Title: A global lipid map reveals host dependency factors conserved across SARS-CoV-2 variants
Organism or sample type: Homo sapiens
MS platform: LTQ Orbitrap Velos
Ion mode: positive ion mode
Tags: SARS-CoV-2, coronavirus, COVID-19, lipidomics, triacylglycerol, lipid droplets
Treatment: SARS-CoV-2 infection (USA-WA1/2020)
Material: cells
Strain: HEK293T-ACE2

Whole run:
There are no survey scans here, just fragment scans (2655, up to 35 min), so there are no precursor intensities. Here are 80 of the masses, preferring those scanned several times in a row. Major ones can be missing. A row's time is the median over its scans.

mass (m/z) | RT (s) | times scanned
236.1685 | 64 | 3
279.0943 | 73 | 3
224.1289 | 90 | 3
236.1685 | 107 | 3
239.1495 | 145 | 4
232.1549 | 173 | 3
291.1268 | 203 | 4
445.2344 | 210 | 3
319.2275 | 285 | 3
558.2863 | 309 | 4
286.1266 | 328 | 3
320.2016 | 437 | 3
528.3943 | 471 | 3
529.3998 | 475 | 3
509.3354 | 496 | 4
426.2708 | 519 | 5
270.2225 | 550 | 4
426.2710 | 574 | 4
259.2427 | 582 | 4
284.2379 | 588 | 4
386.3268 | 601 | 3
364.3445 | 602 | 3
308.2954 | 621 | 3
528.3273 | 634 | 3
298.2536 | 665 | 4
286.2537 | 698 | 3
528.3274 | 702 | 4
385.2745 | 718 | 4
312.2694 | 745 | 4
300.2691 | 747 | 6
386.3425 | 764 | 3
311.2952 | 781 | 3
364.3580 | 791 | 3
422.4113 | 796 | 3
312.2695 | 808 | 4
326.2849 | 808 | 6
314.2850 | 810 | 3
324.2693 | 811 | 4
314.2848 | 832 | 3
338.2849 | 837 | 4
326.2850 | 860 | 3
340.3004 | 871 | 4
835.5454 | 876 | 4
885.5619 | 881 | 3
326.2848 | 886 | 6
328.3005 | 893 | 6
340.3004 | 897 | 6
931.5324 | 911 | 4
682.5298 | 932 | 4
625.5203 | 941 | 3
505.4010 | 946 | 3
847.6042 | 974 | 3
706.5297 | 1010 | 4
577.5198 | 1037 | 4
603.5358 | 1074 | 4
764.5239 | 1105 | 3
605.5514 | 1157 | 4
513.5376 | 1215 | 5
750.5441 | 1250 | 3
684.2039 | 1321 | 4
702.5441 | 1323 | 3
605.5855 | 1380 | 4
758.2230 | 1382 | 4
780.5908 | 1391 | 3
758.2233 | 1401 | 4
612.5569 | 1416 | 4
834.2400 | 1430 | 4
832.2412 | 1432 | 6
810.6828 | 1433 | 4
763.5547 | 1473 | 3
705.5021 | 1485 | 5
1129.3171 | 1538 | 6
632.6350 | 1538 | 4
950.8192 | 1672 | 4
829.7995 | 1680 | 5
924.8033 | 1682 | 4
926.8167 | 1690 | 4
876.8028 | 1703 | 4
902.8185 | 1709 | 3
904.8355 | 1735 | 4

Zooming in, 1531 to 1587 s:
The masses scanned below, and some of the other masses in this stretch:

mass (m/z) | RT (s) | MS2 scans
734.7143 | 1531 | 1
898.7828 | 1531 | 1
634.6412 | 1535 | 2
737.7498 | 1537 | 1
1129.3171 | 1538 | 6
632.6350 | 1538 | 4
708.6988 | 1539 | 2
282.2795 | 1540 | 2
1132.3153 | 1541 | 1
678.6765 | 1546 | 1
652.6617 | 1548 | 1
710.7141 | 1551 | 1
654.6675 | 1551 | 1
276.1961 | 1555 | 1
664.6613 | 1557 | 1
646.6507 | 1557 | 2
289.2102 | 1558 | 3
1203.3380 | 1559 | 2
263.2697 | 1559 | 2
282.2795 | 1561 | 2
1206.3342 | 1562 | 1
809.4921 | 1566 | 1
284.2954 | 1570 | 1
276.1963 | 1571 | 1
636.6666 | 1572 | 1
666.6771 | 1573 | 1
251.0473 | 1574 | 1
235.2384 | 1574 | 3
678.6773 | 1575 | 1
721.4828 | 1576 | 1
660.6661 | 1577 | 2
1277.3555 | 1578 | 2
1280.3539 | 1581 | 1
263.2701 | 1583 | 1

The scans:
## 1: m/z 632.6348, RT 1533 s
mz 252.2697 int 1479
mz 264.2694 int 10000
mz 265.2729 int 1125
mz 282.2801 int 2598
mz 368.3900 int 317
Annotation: Level 3: Cer 18:1;O2/24:0 | C42H83NO3 | [M+H-H2O]+.
Peak assignments: 252.2697 C17H34N+; 264.2694 C18H34N+; 282.2801 C18H36NO+

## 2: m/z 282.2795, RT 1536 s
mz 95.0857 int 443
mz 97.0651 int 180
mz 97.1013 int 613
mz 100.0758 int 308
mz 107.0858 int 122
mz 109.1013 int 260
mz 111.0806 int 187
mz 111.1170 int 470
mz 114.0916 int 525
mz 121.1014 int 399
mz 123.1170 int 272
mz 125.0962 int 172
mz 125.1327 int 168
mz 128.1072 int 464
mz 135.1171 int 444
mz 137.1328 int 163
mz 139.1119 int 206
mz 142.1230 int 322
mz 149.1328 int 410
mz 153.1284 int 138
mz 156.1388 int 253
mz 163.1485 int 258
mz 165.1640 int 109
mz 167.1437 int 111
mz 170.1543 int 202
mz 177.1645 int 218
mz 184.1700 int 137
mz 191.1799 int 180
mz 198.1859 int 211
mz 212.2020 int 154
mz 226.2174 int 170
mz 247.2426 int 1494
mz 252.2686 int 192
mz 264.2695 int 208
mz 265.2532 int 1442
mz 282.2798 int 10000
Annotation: [M+H]+ of FA 18:1 amide, C18H35NO; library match, given at the level the spectrum supports. Belongs to fatty acid amide.
Peak assignments: 95.0857 C7H11+; 97.0651 C6H9O+; 97.1013 C7H13+; 100.0758 C5H10NO+; 107.0858 C8H11+; 109.1013 C8H13+; 111.0806 C7H11O+; 111.1170 C8H15+; 114.0916 C6H12NO+; 121.1014 C9H13+; 123.1170 C9H15+; 125.0962 C8H13O+; 125.1327 C9H17+; 128.1072 C7H14NO+; 135.1171 C10H15+; 137.1328 C10H17+; 139.1119 C9H15O+; 142.1230 C8H16NO+; 149.1328 C11H17+; 153.1284 C10H17O+; 156.1388 C9H18NO+; 165.1640 C12H21+; 167.1437 C11H19O+; 170.1543 C10H20NO+; 184.1700 C11H22NO+; 198.1859 C12H24NO+; 212.2020 C13H26NO+; 226.2174 C14H28NO+; 247.2426 C18H31+; 265.2532 C18H33O+; 282.2798 C18H36NO+ precursor

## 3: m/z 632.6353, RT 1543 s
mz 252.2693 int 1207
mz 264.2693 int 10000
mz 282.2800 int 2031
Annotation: Cer 18:1;O2/24:0, C42H83NO3, [M+H-H2O]+; ceramide by its class-specific fragments.
Peak assignments: 252.2693 C17H34N+; 264.2693 C18H34N+; 282.2800 C18H36NO+

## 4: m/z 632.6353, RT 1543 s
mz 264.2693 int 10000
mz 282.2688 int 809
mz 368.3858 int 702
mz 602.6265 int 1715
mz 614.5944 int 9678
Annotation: ceramide; Cer 18:1;O2/24:0; C42H83NO3; [M+H-H2O]+.
Peak assignments: 264.2693 C18H34N+; 602.6265 C41H80NO+

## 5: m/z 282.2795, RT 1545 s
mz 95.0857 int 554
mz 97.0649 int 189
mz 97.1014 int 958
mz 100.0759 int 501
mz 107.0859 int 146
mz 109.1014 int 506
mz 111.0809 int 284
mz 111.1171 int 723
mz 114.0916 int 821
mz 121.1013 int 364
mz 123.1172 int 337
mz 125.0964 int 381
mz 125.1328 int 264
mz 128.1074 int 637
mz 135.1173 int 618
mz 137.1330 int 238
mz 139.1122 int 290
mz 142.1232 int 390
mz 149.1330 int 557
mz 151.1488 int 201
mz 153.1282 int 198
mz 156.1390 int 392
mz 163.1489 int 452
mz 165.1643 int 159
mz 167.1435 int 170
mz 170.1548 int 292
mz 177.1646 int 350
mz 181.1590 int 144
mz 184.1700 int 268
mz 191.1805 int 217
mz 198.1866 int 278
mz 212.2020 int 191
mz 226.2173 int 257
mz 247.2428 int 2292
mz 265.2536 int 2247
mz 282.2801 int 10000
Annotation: [M+H]+ of FA 18:1 amide, C18H35NO; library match, given at the level the spectrum supports. Belongs to fatty acid amide.
Peak assignments: 95.0857 C7H11+; 97.0649 C6H9O+; 97.1014 C7H13+; 100.0759 C5H10NO+; 107.0859 C8H11+; 109.1014 C8H13+; 111.0809 C7H11O+; 111.1171 C8H15+; 114.0916 C6H12NO+; 121.1013 C9H13+; 123.1172 C9H15+; 125.0964 C8H13O+; 125.1328 C9H17+; 128.1074 C7H14NO+; 135.1173 C10H15+; 137.1330 C10H17+; 139.1122 C9H15O+; 142.1232 C8H16NO+; 149.1330 C11H17+; 151.1488 C11H19+; 153.1282 C10H17O+; 156.1390 C9H18NO+; 165.1643 C12H21+; 167.1435 C11H19O+; 170.1548 C10H20NO+; 181.1590 C12H21O+; 184.1700 C11H22NO+; 198.1866 C12H24NO+; 212.2020 C13H26NO+; 226.2173 C14H28NO+; 247.2428 C18H31+; 265.2536 C18H33O+; 282.2801 C18H36NO+ precursor

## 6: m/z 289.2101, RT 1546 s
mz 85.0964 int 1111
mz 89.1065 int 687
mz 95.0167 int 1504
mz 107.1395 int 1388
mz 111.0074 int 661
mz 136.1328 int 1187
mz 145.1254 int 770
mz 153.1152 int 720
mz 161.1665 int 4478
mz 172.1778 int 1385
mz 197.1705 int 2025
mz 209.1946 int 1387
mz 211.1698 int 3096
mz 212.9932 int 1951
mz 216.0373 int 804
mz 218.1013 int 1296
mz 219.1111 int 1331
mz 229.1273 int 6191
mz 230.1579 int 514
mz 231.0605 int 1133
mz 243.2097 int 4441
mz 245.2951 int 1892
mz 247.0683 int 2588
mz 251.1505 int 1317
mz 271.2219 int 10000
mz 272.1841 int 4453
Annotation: Neutral losses: NH3 to 272.1841.

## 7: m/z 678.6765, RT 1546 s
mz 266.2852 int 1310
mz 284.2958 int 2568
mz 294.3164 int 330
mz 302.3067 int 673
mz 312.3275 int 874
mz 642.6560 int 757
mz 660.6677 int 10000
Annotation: C44H88NO3+; most likely C44H87NO3 as [M+H]+. No structure assigned. Estimated probability 0.99. Class: Sphingolipids.
Peak assignments: 266.2852 C18H36N+; 284.2958 C18H38NO+; 302.3067 C18H40NO2+; 312.3275 C20H42NO+; 642.6560 C44H84NO+; 660.6677 C44H86NO2+

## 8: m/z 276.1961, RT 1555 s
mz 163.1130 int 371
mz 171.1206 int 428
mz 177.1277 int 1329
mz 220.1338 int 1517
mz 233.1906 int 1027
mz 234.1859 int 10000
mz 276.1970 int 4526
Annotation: The ion is C17H26NO2+. Estimated probability 0.99.
Peak assignments: 177.1277 C12H17O+; 220.1338 C13H18NO2+; 233.1906 C16H25O+; 234.1859 C15H24NO+; 276.1970 C17H26NO2+ precursor

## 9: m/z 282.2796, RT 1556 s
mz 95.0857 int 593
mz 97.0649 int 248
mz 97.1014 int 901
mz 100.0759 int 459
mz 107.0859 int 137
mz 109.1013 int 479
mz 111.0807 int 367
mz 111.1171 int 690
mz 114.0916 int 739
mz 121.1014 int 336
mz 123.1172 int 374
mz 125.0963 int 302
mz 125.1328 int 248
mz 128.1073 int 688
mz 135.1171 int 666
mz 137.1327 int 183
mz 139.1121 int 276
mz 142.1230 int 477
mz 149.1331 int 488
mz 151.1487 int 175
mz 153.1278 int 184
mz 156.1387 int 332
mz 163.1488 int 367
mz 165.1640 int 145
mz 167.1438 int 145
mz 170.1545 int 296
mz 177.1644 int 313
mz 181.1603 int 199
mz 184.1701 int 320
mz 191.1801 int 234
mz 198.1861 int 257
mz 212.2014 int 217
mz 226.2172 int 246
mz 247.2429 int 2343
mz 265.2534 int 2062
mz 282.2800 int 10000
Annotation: The ion is C18H36NO+. Estimated probability 1.00. Class: Fatty Acyls. Possibly formed in the source.
Peak assignments: 95.0857 C7H11+; 97.0649 C6H9O+; 97.1014 C7H13+; 100.0759 C5H10NO+; 107.0859 C8H11+; 109.1013 C8H13+; 111.0807 C7H11O+; 111.1171 C8H15+; 114.0916 C6H12NO+; 121.1014 C9H13+; 123.1172 C9H15+; 125.0963 C8H13O+; 125.1328 C9H17+; 128.1073 C7H14NO+; 135.1171 C10H15+; 137.1327 C10H17+; 139.1121 C9H15O+; 142.1230 C8H16NO+; 149.1331 C11H17+; 151.1487 C11H19+; 153.1278 C10H17O+; 156.1387 C9H18NO+; 165.1640 C12H21+; 167.1438 C11H19O+; 170.1545 C10H20NO+; 184.1701 C11H22NO+; 198.1861 C12H24NO+; 212.2014 C13H26NO+; 226.2172 C14H28NO+; 247.2429 C18H31+; 265.2534 C18H33O+; 282.2800 C18H36NO+ precursor

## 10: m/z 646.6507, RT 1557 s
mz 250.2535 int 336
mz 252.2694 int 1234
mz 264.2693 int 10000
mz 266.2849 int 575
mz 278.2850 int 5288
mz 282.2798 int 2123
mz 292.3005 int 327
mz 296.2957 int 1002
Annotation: Level 3: Cer 43:1;O2 | C43H85NO3 | [M+H-H2O]+.
Peak assignments: 252.2694 C17H34N+; 264.2693 C18H34N+; 266.2849 C18H36N+; 278.2850 C19H36N+; 282.2798 C18H36NO+; 296.2957 C19H38NO+

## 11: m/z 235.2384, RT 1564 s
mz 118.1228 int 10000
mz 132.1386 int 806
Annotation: The ion is C12H31N2O2+. Estimated probability 0.97.
Peak assignments: 118.1228 C6H16NO+; 132.1386 C7H18NO+

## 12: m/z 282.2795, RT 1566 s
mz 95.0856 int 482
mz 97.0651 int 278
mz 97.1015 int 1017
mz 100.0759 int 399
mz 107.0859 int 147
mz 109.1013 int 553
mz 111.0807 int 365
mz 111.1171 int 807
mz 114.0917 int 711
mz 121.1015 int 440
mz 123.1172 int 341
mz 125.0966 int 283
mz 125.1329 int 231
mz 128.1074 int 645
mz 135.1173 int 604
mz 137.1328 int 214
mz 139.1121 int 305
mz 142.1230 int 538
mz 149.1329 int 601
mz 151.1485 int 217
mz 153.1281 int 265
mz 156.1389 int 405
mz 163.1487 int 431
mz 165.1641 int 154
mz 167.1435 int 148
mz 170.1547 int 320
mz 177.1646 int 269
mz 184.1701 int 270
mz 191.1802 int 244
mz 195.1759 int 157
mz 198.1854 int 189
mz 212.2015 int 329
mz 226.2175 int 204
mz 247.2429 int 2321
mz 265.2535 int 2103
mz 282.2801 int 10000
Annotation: Lipid FA 18:1 amide (C18H35NO, [M+H]+), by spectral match. Class: fatty acid amide.
Peak assignments: 95.0856 C7H11+; 97.0651 C6H9O+; 97.1015 C7H13+; 100.0759 C5H10NO+; 107.0859 C8H11+; 109.1013 C8H13+; 111.0807 C7H11O+; 111.1171 C8H15+; 114.0917 C6H12NO+; 121.1015 C9H13+; 123.1172 C9H15+; 125.0966 C8H13O+; 125.1329 C9H17+; 128.1074 C7H14NO+; 135.1173 C10H15+; 137.1328 C10H17+; 139.1121 C9H15O+; 142.1230 C8H16NO+; 149.1329 C11H17+; 151.1485 C11H19+; 153.1281 C10H17O+; 156.1389 C9H18NO+; 165.1641 C12H21+; 167.1435 C11H19O+; 170.1547 C10H20NO+; 184.1701 C11H22NO+; 198.1854 C12H24NO+; 212.2015 C13H26NO+; 226.2175 C14H28NO+; 247.2429 C18H31+; 265.2535 C18H33O+; 282.2801 C18H36NO+ precursor

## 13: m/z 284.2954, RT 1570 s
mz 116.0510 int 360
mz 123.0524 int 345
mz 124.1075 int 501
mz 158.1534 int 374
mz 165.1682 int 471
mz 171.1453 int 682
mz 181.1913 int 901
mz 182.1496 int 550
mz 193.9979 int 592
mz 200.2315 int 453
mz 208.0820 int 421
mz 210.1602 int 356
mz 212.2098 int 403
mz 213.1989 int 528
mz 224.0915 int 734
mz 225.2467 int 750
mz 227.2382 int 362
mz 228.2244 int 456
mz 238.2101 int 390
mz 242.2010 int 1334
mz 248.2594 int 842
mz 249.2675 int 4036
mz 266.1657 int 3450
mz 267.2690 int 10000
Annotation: The ion is C18H38NO+. Estimated probability 0.99.
Peak assignments: 267.2690 C18H35O+

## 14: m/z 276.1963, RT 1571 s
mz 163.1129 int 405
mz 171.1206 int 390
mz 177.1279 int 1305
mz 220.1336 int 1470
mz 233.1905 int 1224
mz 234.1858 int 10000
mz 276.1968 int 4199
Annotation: The ion is C17H26NO2+. Estimated probability 0.99.
Peak assignments: 163.1129 C11H15O+; 177.1279 C12H17O+; 220.1336 C13H18NO2+; 233.1905 C16H25O+; 234.1858 C15H24NO+; 276.1968 C17H26NO2+ precursor

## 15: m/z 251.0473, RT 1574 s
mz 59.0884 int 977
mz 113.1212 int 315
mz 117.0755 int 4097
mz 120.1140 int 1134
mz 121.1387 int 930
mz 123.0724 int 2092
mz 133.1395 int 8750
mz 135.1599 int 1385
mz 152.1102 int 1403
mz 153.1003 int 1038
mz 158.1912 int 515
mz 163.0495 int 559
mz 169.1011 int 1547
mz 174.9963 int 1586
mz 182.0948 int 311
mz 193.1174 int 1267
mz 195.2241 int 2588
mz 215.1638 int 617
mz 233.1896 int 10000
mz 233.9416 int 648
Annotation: Not annotated.

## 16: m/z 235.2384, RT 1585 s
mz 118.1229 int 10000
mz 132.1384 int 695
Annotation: Best ion formula, uncertain: C12H31N2O2+. Estimated probability 0.72.
Peak assignments: 118.1229 C6H16NO+; 132.1384 C7H18NO+

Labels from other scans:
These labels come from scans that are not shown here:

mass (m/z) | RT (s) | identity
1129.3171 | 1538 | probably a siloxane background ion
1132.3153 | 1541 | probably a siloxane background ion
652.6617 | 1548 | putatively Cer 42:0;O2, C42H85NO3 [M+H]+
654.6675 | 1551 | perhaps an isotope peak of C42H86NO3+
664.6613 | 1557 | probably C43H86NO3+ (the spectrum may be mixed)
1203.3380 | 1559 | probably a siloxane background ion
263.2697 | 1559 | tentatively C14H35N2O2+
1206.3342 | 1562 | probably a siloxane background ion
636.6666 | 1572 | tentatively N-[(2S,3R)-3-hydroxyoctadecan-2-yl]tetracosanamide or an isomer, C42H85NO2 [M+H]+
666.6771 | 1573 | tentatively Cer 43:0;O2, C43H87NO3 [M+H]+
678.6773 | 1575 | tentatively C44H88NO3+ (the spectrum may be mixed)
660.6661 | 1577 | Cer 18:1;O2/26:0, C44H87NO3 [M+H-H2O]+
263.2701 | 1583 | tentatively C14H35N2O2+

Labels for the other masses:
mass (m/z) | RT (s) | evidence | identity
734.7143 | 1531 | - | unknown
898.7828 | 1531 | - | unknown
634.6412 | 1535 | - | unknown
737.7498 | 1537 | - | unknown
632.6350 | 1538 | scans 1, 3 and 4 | Cer 18:1;O2/24:0, C42H83NO3 [M+H-H2O]+
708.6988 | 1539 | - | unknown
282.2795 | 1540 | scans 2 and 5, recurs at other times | putatively FA 18:1 amide, C18H35NO [M+H]+, usually a lab contaminant (perhaps background, or a peak's tail)
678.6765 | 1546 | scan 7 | probably C44H87NO3 [M+H]+
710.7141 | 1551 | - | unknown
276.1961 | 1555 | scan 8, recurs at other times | C17H26NO2+ (perhaps background, or a peak's tail)
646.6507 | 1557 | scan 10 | Cer 43:1;O2, C43H85NO3 [M+H-H2O]+
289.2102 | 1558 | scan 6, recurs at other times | unknown (perhaps background, or a peak's tail)
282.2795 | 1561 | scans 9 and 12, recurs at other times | putatively FA 18:1 amide, C18H35NO [M+H]+, usually a lab contaminant (perhaps background, or a peak's tail)
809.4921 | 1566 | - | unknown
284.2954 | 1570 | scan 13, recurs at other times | C18H38NO+ (perhaps background, or a peak's tail)
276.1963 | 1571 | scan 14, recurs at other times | C17H26NO2+ (perhaps background, or a peak's tail)
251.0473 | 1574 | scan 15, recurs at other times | unknown (perhaps background, or a peak's tail)
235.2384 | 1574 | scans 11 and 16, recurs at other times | C12H31N2O2+ (perhaps background, or a peak's tail)
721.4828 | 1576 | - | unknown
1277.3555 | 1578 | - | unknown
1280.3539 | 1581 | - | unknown